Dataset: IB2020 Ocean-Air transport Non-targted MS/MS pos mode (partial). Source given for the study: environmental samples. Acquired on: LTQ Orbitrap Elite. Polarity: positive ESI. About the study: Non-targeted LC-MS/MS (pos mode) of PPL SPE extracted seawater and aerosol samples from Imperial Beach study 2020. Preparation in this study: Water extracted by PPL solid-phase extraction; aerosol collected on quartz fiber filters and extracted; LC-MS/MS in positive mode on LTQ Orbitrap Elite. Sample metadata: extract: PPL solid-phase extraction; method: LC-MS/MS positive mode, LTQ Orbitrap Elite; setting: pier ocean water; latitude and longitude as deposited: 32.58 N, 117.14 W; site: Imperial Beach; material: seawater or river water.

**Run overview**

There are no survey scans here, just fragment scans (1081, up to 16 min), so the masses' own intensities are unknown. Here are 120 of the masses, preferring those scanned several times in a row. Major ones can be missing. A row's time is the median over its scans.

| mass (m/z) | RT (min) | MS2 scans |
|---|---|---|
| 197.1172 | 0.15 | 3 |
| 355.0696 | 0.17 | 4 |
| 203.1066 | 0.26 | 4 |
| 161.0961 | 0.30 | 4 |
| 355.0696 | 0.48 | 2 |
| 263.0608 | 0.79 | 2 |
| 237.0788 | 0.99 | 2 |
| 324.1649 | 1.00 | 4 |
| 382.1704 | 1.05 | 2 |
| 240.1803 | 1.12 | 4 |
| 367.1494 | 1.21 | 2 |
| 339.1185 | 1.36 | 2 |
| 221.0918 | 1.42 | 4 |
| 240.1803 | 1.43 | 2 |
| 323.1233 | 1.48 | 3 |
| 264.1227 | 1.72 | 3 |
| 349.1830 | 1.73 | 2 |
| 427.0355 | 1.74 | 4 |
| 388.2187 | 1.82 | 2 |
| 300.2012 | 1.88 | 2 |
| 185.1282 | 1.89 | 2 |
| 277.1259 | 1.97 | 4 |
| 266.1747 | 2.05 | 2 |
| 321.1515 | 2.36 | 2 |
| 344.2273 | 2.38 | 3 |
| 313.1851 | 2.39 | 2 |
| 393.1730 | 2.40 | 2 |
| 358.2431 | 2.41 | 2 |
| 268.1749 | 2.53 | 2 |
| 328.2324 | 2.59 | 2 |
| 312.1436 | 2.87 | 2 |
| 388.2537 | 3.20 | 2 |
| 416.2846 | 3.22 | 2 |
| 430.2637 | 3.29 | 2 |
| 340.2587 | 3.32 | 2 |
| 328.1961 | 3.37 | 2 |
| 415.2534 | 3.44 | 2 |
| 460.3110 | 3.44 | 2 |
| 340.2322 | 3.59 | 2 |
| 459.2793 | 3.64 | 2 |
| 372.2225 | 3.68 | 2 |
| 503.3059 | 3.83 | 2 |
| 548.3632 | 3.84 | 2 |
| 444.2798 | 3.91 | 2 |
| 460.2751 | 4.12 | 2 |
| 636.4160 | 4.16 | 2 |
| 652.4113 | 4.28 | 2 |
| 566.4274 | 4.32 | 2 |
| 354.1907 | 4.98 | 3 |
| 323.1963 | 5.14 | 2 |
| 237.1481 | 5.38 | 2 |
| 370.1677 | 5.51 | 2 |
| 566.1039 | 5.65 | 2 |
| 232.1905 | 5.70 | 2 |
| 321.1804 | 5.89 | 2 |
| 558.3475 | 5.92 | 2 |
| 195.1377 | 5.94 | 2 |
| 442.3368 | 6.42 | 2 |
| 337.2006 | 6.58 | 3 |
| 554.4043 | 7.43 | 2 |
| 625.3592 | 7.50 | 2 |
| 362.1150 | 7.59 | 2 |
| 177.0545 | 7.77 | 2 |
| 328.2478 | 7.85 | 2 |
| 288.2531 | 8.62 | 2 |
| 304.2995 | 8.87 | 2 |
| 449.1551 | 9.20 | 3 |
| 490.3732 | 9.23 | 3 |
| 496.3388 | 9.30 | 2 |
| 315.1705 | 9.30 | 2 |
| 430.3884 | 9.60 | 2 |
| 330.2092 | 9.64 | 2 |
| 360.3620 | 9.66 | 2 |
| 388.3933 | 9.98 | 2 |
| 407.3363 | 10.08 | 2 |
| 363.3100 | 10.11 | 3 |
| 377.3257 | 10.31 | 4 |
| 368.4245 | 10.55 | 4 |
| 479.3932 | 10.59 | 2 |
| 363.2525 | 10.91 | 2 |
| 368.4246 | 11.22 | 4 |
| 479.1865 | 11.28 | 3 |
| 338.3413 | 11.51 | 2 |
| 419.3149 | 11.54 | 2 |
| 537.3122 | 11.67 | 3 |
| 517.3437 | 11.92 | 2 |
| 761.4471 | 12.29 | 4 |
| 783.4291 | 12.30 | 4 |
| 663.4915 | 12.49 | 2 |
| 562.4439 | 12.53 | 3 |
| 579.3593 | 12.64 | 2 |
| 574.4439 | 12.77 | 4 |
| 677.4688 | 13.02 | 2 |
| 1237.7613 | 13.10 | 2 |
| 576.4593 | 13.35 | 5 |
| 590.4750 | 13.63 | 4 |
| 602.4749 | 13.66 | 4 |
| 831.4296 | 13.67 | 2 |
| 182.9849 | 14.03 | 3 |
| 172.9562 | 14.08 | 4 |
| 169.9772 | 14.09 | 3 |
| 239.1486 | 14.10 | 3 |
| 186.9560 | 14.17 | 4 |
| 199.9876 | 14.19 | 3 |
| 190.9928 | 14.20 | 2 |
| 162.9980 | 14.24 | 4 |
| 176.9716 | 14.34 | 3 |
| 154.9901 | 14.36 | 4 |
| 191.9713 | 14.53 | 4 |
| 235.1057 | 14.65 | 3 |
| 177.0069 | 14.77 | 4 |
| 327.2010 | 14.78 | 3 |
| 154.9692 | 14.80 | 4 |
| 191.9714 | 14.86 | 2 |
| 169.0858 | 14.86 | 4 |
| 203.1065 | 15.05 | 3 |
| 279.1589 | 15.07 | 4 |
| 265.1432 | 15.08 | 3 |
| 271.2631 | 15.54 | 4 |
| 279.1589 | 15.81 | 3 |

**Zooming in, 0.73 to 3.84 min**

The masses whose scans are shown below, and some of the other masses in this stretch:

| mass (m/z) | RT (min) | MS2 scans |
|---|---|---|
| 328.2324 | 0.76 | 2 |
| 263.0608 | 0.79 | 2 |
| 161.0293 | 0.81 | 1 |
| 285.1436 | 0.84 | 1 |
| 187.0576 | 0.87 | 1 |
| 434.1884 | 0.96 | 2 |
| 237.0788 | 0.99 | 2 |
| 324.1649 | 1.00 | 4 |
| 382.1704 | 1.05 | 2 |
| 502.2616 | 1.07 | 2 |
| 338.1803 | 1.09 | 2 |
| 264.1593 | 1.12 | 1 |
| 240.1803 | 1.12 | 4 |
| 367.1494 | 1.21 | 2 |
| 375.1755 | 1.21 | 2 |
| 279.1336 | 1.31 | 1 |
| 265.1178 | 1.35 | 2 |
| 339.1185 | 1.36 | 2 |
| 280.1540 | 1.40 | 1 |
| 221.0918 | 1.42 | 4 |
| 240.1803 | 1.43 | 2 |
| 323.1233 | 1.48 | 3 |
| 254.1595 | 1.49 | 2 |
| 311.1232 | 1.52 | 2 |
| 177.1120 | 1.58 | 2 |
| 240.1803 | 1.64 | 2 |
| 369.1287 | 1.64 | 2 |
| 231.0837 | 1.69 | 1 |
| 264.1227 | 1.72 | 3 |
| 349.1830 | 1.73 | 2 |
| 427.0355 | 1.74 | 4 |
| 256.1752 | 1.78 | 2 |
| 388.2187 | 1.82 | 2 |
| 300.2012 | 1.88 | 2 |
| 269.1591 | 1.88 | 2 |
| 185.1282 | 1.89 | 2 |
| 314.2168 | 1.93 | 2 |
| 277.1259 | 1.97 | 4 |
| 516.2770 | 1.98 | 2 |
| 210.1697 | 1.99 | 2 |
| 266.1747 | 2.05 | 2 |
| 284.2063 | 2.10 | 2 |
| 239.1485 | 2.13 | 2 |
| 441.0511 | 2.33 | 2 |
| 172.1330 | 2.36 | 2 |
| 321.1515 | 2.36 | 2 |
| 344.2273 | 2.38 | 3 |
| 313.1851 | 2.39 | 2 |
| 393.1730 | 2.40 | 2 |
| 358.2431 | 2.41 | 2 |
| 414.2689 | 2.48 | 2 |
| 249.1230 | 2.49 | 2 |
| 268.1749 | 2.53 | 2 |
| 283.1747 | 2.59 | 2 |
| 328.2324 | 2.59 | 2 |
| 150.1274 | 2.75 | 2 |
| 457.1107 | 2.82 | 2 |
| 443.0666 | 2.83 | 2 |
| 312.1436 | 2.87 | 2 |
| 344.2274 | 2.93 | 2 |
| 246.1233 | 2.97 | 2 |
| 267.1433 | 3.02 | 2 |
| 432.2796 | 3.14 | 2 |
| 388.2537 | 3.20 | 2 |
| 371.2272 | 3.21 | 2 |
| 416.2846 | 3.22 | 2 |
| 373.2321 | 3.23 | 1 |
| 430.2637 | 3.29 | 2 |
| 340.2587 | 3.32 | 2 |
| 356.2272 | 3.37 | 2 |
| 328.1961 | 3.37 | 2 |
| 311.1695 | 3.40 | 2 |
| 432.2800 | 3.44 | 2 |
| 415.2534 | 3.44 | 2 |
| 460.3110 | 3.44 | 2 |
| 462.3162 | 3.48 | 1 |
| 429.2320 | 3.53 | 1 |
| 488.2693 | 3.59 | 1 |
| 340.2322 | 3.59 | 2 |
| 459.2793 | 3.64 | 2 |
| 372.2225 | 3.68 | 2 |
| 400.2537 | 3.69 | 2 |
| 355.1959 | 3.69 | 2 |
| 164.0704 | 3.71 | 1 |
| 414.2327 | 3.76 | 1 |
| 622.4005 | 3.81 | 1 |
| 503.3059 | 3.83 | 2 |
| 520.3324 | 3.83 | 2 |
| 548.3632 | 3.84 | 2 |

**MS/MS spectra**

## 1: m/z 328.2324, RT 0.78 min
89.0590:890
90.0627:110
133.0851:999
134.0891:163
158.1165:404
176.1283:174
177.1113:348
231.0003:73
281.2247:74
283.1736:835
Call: Best ion formula, uncertain: C14H34NO7+.
Fragment ions:
- 283.1736 C12H27O7+ loss of C2H7N
- 177.1113 C8H17O4+
- 176.1283 C8H18NO3+
- 158.1165 C8H16NO2+
- 133.0851 C6H13O3+
- 89.0590 C4H9O2+

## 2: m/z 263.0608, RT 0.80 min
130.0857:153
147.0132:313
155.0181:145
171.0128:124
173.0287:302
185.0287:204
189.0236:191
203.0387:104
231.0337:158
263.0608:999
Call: Neutral losses: CH4O to 231.0337, C2H4O2 to 203.0387. Tentative formulas, best first: C9H16N2O3PS+, score 0.13.

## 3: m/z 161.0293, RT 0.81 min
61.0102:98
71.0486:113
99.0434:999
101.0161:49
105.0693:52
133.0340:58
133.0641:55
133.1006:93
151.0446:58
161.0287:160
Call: Reads as magnesium adduct ion (MgC4H9O5+). This scan alone may not settle the call.

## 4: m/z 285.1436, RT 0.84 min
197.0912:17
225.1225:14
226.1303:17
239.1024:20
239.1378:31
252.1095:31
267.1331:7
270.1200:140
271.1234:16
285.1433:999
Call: Likely Palythene, CC=CNC1=C(OC)C(=NCC(=O)O)CC(O)(CO)C1 (C13H20N2O5, [M+H]+).
Ranked candidates for C13H20N2O5 [M+H]+:
- 74% Palythene, CC=CNC1=C(OC)C(=NCC(=O)O)CC(O)(CO)C1
- 26% none of these
Fragment ions:
- 285.1433 C13H21N2O5+ (precursor)
- 270.1200 C12H18N2O5+•
- 267.1331 C13H19N2O4+ loss of H2O
- 252.1095 C12H16N2O4+•
- 239.1378 C12H19N2O3+ loss of CH2O2
- 239.1024 C11H15N2O4+ loss of C2H6O
- 226.1303 C11H18N2O3+•
- 225.1225 C11H17N2O3+ loss of C2H4O2
- 197.0912 C9H13N2O3+ loss of C4H8O2

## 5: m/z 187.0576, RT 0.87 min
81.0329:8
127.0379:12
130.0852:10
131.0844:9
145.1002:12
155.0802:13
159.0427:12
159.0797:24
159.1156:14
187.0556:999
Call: Likely inorganic or metal-containing ion. This scan alone may not settle the call.

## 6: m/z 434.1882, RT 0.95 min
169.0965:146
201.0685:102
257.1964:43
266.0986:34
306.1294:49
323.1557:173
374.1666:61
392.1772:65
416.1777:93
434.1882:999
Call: Neutral losses: C2H2O to 392.1772, C2H4O2 to 374.1666. By mass alone: 169.0965 C8H13N2O2+. Tentative formulas, best first: C25H28N3O2S+, score 0.27.

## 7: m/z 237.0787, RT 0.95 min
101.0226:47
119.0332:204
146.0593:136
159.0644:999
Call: Tentative formulas, best first: C9H17O5S+, score 0.87. The first would be C9H16O5S as [M+H]+. Assuming C9H17O5S+: assigned product ions: 159.0644 C7H11O4+, 119.0332 C4H7O4+, 101.0226 C4H5O3+.

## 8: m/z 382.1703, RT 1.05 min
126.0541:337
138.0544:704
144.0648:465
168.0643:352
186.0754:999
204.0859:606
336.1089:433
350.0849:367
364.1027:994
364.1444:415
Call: Likely formula C15H27NO10 ([M+H]+, ion C15H28NO10+).

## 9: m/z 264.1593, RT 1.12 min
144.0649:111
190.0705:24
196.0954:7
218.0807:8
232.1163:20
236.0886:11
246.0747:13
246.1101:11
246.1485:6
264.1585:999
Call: The ion is C15H22NO3+. This scan alone may not settle the call.
Fragment ions:
- 264.1585 C15H22NO3+ (precursor)
- 246.1485 C15H20NO2+ loss of H2O
- 196.0954 C10H14NO3+ loss of C5H8
- 144.0649 C6H10NO3+ loss of C9H12

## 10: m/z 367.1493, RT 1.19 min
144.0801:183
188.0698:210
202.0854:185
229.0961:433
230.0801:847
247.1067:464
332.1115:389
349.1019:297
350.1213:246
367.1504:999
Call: Tentatively Tryptophan 2-C-mannoside, NC(Cc1c(C2OC(CO)C(O)C(O)C2O)[nH]c2ccccc12)C(=O)O (C17H22N2O7, [M+H]+).
Ranked candidates for C17H22N2O7 [M+H]+:
- 60% Tryptophan 2-C-mannoside, NC(Cc1c(C2OC(CO)C(O)C(O)C2O)[nH]c2ccccc12)C(=O)O
- 10% O=C(O)C1Cc2c([nH]c3ccccc23)C(C(O)C(O)C(O)C(O)CO)N1
- 6% 1-beta-D-Glucopyranosyl-L-tryptophan, NC(Cc1cn(C2OC(CO)C(O)C(O)C2O)c2ccccc12)C(=O)O
- 24% none of these
Fragment ions:
- 367.1504 C17H23N2O7+ (precursor)
- 350.1213 C17H20NO7+ loss of NH3
- 332.1115 C17H18NO6+ loss of H2O + NH3
- 247.1067 C13H15N2O3+ loss of C4H8O4
- 230.0801 C13H12NO3+ loss of C4H11NO4
- 229.0961 C13H13N2O2+ loss of C4H10O5
- 202.0854 C12H12NO2+ loss of C5H11NO5
- 188.0698 C11H10NO2+ loss of C6H13NO5
- 144.0801 C10H10N+

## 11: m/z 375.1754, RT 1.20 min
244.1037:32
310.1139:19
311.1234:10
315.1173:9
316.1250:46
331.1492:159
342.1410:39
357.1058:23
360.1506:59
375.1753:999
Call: Tentative formulas, best first: C16H27N2O8+, score 0.45.

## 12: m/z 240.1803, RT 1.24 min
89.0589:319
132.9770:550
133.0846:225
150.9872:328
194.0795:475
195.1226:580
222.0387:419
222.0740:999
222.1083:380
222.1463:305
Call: Best ion formula, uncertain: C10H26NO5+.

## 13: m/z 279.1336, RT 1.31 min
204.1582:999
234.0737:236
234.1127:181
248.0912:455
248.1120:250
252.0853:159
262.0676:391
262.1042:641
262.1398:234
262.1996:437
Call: Neutral losses: CH5N to 248.0912.

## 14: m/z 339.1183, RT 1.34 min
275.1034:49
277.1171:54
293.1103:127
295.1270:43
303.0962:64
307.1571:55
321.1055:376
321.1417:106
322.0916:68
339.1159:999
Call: Likely formula C15H18N2O7 ([M+H]+, ion C15H19N2O7+).
Fragment ions:
- 339.1159 C15H19N2O7+ (precursor)
- 322.0916 C15H16NO7+ loss of NH3
- 321.1055 C15H17N2O6+ loss of H2O
- 303.0962 C15H15N2O5+ loss of 2 H2O
- 295.1270 C14H19N2O5+ loss of CO2
- 277.1171 C14H17N2O4+ loss of CH2O3

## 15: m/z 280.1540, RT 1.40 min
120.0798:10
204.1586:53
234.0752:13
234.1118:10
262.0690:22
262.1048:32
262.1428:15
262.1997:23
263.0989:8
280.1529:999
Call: Best ion formula, uncertain: C15H22NO4+. This scan alone may not settle the call.

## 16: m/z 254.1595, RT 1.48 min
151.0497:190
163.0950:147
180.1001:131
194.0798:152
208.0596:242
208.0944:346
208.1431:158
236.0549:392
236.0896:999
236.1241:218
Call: The ion is C10H24NO6+. This scan alone may not settle the call.

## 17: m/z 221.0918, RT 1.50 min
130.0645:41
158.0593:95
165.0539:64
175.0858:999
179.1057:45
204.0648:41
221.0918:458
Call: Tentatively Oxindolylalanine, NC(CC1C(=O)Nc2ccccc21)C(=O)O (C11H12N2O3, [M+H]+).
Ranked candidates for C11H12N2O3 [M+H]+:
- 63% Oxindolylalanine, NC(CC1C(=O)Nc2ccccc21)C(=O)O
- 4% O=C(O)C1CC2c3ccccc3NOC2N1
- 4% 2-(3-amino-2-oxo-3,4-dihydro-1H-quinolin-4-yl)acetic acid, NC1C(=O)Nc2ccccc2C1CC(=O)O
- 3% O=C(O)C1CC2(O)c3ccccc3NC2N1
- 26% none of these
Fragment ions:
- 221.0918 C11H13N2O3+ (precursor)
- 204.0648 C11H10NO3+ loss of NH3
- 175.0858 C10H11N2O+ loss of CH2O2
- 165.0539 C9H9O3+ loss of C2H4N2
- 158.0593 C10H8NO+ loss of CH5NO2
- 130.0645 C9H8N+ loss of C2H5NO3

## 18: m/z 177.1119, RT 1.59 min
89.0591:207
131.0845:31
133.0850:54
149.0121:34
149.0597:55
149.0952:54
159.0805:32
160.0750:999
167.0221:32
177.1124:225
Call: By mass alone: 133.0850 C6H13O3+, 89.0591 C4H9O2+. Possible markers: 89.0591 (polyethylene glycol unit).

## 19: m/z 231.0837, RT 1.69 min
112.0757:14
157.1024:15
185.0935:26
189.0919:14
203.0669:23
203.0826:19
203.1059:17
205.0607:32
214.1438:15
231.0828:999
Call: By mass alone: 112.0757 C6H10NO+.

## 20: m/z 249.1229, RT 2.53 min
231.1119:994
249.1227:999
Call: Likely formula C13H16N2O3 ([M+H]+, ion C13H17N2O3+).
Ranked candidates for C13H16N2O3 [M+H]+:
- 6% COc1ccc(C(O)c2nccn2C)cc1OC
- 4% 2-butyl-3-oxo-2,4-dihydro-1H-quinoxaline-5-carboxylic acid, CCCCC1Nc2cccc(C(=O)O)c2NC1=O
- 3% COc1cccc(C(O)c2nccn2C)c1OC
- 87% none of these
Fragment ions:
- 249.1227 C13H17N2O3+ (precursor)
- 231.1119 C13H15N2O2+ loss of H2O

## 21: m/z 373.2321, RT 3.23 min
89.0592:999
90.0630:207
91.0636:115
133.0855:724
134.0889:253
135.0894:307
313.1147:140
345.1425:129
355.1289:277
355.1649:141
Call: By mass alone: 133.0855 C6H13O3+, 89.0592 C4H9O2+. Possible markers: 133.0855 (polyethylene glycol unit), 89.0592 (polyethylene glycol unit).

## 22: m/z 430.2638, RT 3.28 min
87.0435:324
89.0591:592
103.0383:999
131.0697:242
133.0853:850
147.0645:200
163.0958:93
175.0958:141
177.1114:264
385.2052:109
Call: Tentatively CCOC(=O)COCCOCCOCCOCCOCCOCCOCCO (C18H36O10, [M+NH4]+).
Ranked candidates for C18H36O10 [M+NH4]+:
- 69% CCOC(=O)COCCOCCOCCOCCOCCOCCOCCO
- 5% COC(=O)CCOCCOCCOCCOCCOCCOCCOCCO
- 26% none of these
Fragment ions:
- 385.2052 C16H33O10+ loss of C2H7N
- 177.1114 C8H17O4+
- 175.0958 C8H15O4+
- 163.0958 C7H15O4+
- 147.0645 C6H11O4+
- 133.0853 C6H13O3+
- 131.0697 C6H11O3+
- 103.0383 C4H7O3+
- 89.0591 C4H9O2+
- 87.0435 C4H7O2+

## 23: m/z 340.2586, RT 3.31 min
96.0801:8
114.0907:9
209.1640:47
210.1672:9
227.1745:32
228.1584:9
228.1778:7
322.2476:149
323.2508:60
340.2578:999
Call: Likely O=C1CCCCCNC(=O)CCCCCNC(=O)CCCCCN1 (C18H33N3O3, [M+H]+).
Ranked candidates for C18H33N3O3 [M+H]+:
- 75% O=C1CCCCCNC(=O)CCCCCNC(=O)CCCCCN1
- 25% none of these
Fragment ions:
- 340.2578 C18H34N3O3+ (precursor)
- 322.2476 C18H32N3O2+ loss of H2O
- 228.1584 C12H22NO3+ loss of C6H12N2
- 227.1745 C12H23N2O2+ loss of C6H11NO
- 209.1640 C12H21N2O+ loss of C6H13NO2
- 114.0907 C6H12NO+
- 96.0801 C6H10N+

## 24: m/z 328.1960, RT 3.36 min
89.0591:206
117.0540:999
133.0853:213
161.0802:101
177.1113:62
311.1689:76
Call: Likely COC(=O)COCCOCCOCCOCCOCCO (C13H26O8, [M+NH4]+).
Ranked candidates for C13H26O8 [M+NH4]+:
- 73% COC(=O)COCCOCCOCCOCCOCCO
- 27% none of these
Fragment ions:
- 311.1689 C13H27O8+ loss of NH3
- 177.1113 C8H17O4+ loss of C5H13NO4
- 161.0802 C7H13O4+
- 133.0853 C6H13O3+ loss of C7H17NO5
- 117.0540 C5H9O3+
- 89.0591 C4H9O2+

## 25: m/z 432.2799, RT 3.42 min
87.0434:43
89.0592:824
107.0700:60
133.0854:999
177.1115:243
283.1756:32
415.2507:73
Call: Likely Nonaethylene glycol, OCCOCCOCCOCCOCCOCCOCCOCCOCCO (C18H38O10, [M+NH4]+).
Ranked candidates for C18H38O10 [M+NH4]+:
- 88% Nonaethylene glycol, OCCOCCOCCOCCOCCOCCOCCOCCOCCO
- 12% none of these
Fragment ions:
- 415.2507 C18H39O10+ loss of NH3
- 177.1115 C8H17O4+
- 133.0854 C6H13O3+
- 107.0700 C4H11O3+
- 89.0592 C4H9O2+
- 87.0434 C4H7O2+

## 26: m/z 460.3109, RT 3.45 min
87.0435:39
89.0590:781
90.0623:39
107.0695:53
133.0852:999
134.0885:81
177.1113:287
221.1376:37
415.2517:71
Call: Tentatively PEG-10EO, CCOCCOCCOCCOCCOCCOCCOCCOCCOCCO (C20H42O10, [M+NH4]+).
Ranked candidates for C20H42O10 [M+NH4]+:
- 55% PEG-10EO, CCOCCOCCOCCOCCOCCOCCOCCOCCOCCO
- 45% none of these
Fragment ions:
- 415.2517 C18H39O10+ loss of C2H7N
- 177.1113 C8H17O4+
- 133.0852 C6H13O3+
- 107.0695 C4H11O3+
- 89.0590 C4H9O2+

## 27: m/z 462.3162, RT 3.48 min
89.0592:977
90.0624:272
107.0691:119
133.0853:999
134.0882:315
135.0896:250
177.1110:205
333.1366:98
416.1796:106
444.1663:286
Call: Best ion formula, uncertain: C20H46NO10+. The selected precursor is its M+2 isotope peak.

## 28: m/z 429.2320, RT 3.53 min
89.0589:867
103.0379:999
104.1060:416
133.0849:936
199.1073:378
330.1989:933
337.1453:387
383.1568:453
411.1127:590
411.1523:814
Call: Best ion formula, uncertain: C18H37O11+. This scan alone may not settle the call.

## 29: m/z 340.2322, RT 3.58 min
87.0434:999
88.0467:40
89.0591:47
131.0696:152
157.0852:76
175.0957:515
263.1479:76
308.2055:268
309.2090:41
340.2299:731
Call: Best ion formula, uncertain: C15H34NO7+. This scan alone may not settle the call.
Fragment ions:
- 340.2299 C15H34NO7+ (precursor)
- 308.2055 C14H30NO6+ loss of CH4O
- 263.1479 C12H23O6+
- 175.0957 C8H15O4+
- 157.0852 C8H13O3+
- 131.0696 C6H11O3+
- 89.0591 C4H9O2+
- 87.0434 C4H7O2+

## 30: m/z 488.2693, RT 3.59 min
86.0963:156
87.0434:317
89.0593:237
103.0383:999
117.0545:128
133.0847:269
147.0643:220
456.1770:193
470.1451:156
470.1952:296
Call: Best ion formula, uncertain: C20H42NO12+.
Ranked candidates for C20H38O12 [M+NH4]+:
- 21% O=C(O)CCOCCOCCOCCOCCOCCOCCOCCOCCC(=O)O
- 6% COC(=O)CCOCCOCCOCCOCCOCCOCCOCCOCC(=O)O
- 6% CC(=O)OCCOCCOCCOCCOCCOCCOCCOCCOCC(=O)O
- 4% COC(=O)COCCOCCOCCOCCOCCOCCOCCOCCC(=O)O
- 63% none of these
Fragment ions:
- 147.0643 C6H11O4+
- 133.0847 C6H13O3+
- 117.0545 C5H9O3+
- 103.0383 C4H7O3+
- 89.0593 C4H9O2+
- 87.0434 C4H7O2+

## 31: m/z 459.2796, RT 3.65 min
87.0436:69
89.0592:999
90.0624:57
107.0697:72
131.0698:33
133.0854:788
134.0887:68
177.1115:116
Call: Tentatively decaethylene glycol, OCCOCCOCCOCCOCCOCCOCCOCCOCCOCCO (C20H42O11, [M+H]+). Likely class: Organooxygen compounds.
Ranked candidates for C20H42O11 [M+H]+:
- 70% decaethylene glycol, OCCOCCOCCOCCOCCOCCOCCOCCOCCOCCO
- 30% none of these
Fragment ions:
- 177.1115 C8H17O4+
- 133.0854 C6H13O3+
- 107.0697 C4H11O3+
- 89.0592 C4H9O2+
- 87.0436 C4H7O2+

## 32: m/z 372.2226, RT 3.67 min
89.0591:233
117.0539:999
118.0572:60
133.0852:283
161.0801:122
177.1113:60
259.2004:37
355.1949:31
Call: Likely COC(=O)COCCOCCOCCOCCOCCOCCO (C15H30O9, [M+NH4]+).
Ranked candidates for C15H30O9 [M+NH4]+:
- 73% COC(=O)COCCOCCOCCOCCOCCOCCO
- 5% O=C(O)CCOCCOCCOCCOCCOCCOCCO
- 22% none of these
Fragment ions:
- 177.1113 C8H17O4+ loss of C7H17NO5
- 161.0801 C7H13O4+
- 133.0852 C6H13O3+
- 117.0539 C5H9O3+
- 89.0591 C4H9O2+

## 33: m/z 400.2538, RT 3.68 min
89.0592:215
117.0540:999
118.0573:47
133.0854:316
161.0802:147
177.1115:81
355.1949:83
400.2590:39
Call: Likely formula C17H34O9 ([M+NH4]+, ion C17H38NO9+). Likely class: Carboxylic acids and derivatives.
Ranked candidates for C17H34O9 [M+NH4]+:
- 50% CCOCCOCCOCCOCCOCCOCCOCC(=O)OC
- 14% CCOC(=O)CCOCCOCCOCCOCCOCCOCCO
- 36% none of these
Fragment ions:
- 355.1949 C15H31O9+ loss of C2H7N
- 177.1115 C8H17O4+
- 161.0802 C7H13O4+
- 133.0854 C6H13O3+
- 117.0540 C5H9O3+
- 89.0592 C4H9O2+

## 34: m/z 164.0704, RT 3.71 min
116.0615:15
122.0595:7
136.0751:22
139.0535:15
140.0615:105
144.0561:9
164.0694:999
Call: Best ion formula, uncertain: C9H10NO2+.

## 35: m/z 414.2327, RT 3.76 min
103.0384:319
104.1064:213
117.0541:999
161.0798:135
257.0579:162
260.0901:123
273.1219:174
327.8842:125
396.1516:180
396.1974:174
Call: Best ion formula, uncertain: C17H36NO10+.
Ranked candidates:
- 21% COC(=O)CCOCCOCCOCCOCCOCCOCCC(=O)O as [M+NH4]+
- 6% COCCONCOCCOCCOCCOCCOCCOCCC(=O)O as [M+H]+
- 4% COC(=O)CCOCCOCCOCCOCCOCCOCC(=O)OC as [M+NH4]+
- 69% none of these
Fragment ions:
- 161.0798 C7H13O4+
- 117.0541 C5H9O3+
- 104.1064 C5H14NO+
- 103.0384 C4H7O3+

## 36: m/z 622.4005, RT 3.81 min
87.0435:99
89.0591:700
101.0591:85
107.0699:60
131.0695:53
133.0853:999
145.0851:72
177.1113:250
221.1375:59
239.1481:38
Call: Likely formula C27H56O14 ([M+NH4]+, ion C27H60NO14+).
Ranked candidates for C27H56O14 [M+NH4]+:
- 24% COCCOCCOCCOCCOCCOCCOCCOCCOCCOCCOCCOCCOCCO
- 4% OCCOCCOCCOCCOCCOCCOCCCOCCOCCOCCOCCOCCOCCO (in silico)
- 3% CC(COCCOCCOCCOCCOCCOCCO)OCCOCCOCCOCCOCCOCCO (in silico)
- 3% CC(O)COCCOCCOCCOCCOCCOCCOCCOCCOCCOCCOCCOCCO (in silico)
- 66% none of these
Fragment ions:
- 221.1375 C10H21O5+
- 177.1113 C8H17O4+
- 145.0851 C7H13O3+
- 133.0853 C6H13O3+
- 131.0695 C6H11O3+
- 107.0699 C4H11O3+
- 101.0591 C5H9O2+
- 89.0591 C4H9O2+
- 87.0435 C4H7O2+

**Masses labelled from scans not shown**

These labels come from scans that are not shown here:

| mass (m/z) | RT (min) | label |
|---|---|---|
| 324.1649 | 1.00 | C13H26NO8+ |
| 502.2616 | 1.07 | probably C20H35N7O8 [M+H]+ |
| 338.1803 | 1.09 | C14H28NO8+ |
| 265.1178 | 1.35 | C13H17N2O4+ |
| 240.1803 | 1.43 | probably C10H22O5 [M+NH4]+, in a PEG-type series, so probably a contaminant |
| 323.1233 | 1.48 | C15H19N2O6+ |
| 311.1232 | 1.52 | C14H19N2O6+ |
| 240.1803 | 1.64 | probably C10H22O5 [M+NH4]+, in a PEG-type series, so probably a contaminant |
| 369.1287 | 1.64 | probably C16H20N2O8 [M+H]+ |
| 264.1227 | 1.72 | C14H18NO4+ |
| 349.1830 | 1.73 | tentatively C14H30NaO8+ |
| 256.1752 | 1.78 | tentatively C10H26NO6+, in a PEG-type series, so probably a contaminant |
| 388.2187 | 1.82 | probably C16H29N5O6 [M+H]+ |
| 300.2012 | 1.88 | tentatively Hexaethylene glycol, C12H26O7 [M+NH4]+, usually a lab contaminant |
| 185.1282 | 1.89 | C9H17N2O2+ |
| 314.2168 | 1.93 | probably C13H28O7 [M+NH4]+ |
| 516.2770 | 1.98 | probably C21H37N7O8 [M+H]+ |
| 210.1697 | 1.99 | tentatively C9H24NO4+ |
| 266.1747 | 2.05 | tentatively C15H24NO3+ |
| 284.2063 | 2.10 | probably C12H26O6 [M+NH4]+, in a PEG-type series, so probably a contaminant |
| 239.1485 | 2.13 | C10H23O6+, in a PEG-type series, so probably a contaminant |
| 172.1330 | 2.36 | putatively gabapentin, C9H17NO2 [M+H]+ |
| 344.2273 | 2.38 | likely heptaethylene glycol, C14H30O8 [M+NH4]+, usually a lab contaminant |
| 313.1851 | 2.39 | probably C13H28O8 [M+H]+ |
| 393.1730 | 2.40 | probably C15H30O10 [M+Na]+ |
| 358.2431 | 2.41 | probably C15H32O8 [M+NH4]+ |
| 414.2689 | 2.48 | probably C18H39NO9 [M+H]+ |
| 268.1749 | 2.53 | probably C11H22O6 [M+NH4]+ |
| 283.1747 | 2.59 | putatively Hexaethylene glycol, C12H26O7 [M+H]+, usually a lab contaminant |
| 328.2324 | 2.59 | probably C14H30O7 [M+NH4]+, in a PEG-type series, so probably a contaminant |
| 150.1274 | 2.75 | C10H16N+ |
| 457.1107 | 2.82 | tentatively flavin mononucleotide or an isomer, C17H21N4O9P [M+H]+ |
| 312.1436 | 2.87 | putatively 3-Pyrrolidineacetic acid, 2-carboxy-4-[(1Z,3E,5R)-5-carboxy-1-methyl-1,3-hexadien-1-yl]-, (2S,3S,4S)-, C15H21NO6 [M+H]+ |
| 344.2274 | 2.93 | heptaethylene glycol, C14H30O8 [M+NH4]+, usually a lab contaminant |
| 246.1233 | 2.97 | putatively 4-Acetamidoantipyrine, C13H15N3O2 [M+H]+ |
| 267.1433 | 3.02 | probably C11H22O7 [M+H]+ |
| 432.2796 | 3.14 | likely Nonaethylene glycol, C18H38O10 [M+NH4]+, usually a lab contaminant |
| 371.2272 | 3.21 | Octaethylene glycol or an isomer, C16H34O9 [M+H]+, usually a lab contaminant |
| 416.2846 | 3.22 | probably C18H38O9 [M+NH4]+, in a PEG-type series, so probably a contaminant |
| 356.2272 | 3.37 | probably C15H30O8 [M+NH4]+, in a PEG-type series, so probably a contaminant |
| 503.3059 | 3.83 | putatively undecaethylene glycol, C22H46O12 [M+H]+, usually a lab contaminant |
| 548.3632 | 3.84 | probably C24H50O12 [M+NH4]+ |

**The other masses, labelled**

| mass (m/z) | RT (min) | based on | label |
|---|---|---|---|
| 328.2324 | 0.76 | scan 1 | tentatively C14H34NO7+ |
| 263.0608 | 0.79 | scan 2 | no label |
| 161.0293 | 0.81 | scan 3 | probably a magnesium adduct ion |
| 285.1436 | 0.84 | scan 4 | likely Palythene, C13H20N2O5 [M+H]+ |
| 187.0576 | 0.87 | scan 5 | probably an inorganic or metal-containing ion |
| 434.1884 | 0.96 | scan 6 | no label |
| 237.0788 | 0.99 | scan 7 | no label |
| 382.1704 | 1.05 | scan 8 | probably C15H27NO10 [M+H]+ |
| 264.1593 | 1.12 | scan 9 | probably C15H22NO3+ |
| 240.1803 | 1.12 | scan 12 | tentatively C10H26NO5+ |
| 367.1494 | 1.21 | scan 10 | tentatively Tryptophan 2-C-mannoside, C17H22N2O7 [M+H]+ |
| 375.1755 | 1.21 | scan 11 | no label |
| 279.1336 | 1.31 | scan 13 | no label |
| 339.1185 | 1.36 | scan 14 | probably C15H18N2O7 [M+H]+ |
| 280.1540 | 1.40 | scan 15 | tentatively C15H22NO4+ |
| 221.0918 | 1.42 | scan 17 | tentatively Oxindolylalanine, C11H12N2O3 [M+H]+ |
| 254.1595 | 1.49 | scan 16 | probably C10H24NO6+ |
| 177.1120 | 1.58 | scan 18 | no label |
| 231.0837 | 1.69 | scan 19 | no label |
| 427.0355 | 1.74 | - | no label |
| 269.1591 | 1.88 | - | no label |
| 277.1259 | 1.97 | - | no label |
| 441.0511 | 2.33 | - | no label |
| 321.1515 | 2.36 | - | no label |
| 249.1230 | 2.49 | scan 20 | probably C13H16N2O3 [M+H]+ |
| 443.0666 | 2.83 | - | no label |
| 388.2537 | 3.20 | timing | probably [M+NH4]+ of the molecule that gives 371.2272 (Octaethylene glycol or an isomer), usually a lab contaminant |
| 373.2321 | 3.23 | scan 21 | no label |
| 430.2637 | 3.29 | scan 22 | tentatively CCOC(=O)COCCOCCOCCOCCOCCOCCOCCO, C18H36O10 [M+NH4]+, usually a lab contaminant |
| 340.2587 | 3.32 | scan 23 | likely O=C1CCCCCNC(=O)CCCCCNC(=O)CCCCCN1, C18H33N3O3 [M+H]+, usually a lab contaminant |
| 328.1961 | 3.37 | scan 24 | likely COC(=O)COCCOCCOCCOCCOCCO, C13H26O8 [M+NH4]+, usually a lab contaminant |
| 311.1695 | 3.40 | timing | probably [M+H]+ of the molecule that gives 328.1961 (likely COC(=O)COCCOCCOCCOCCOCCO), usually a lab contaminant |
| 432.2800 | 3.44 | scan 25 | likely Nonaethylene glycol, C18H38O10 [M+NH4]+, usually a lab contaminant |
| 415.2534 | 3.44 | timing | probably [M+H]+ of the molecule that gives 432.2800 (likely Nonaethylene glycol), usually a lab contaminant |
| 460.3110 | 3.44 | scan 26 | tentatively PEG-10EO, C20H42O10 [M+NH4]+, usually a lab contaminant |
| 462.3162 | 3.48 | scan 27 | perhaps an isotope peak of C20H46NO10+ |
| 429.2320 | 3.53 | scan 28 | tentatively C18H37O11+ |
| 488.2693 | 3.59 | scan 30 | tentatively C20H42NO12+ |
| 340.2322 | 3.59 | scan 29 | tentatively C15H34NO7+ |
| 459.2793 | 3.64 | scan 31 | tentatively decaethylene glycol, C20H42O11 [M+H]+, usually a lab contaminant |
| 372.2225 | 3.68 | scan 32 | likely COC(=O)COCCOCCOCCOCCOCCOCCO, C15H30O9 [M+NH4]+, usually a lab contaminant |
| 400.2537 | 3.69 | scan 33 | probably C17H34O9 [M+NH4]+, in a PEG-type series, so probably a contaminant |
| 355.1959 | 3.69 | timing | probably [M+H]+ of the molecule that gives 372.2225 (likely COC(=O)COCCOCCOCCOCCOCCOCCO), usually a lab contaminant |
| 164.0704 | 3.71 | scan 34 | tentatively C9H10NO2+ |
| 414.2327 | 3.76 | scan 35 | tentatively C17H36NO10+ |
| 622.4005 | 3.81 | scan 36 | probably C27H56O14 [M+NH4]+ |
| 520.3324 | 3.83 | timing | probably [M+NH4]+ of the molecule that gives 503.3059 (putatively undecaethylene glycol), usually a lab contaminant |

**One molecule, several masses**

- At 3.21 min, 2 masses probably come from one molecule, Octaethylene glycol or an isomer (C16H34O9), usually a lab contaminant: 371.2272 [M+H]+ and 388.2537 [M+NH4]+.
- At 3.37 min, 2 masses probably come from one molecule, likely COC(=O)COCCOCCOCCOCCOCCO (C13H26O8), usually a lab contaminant: 328.1961 [M+NH4]+ and 311.1695 [M+H]+.
- At 3.44 min, 2 masses probably come from one molecule, likely Nonaethylene glycol (C18H38O10), usually a lab contaminant: 432.2800 [M+NH4]+ and 415.2534 [M+H]+.
- At 3.68 min, 2 masses probably come from one molecule, likely COC(=O)COCCOCCOCCOCCOCCOCCO (C15H30O9), usually a lab contaminant: 372.2225 [M+NH4]+ and 355.1959 [M+H]+.
- At 3.83 min, 2 masses probably come from one molecule, putatively undecaethylene glycol (C22H46O12), usually a lab contaminant: 503.3059 [M+H]+ and 520.3324 [M+NH4]+.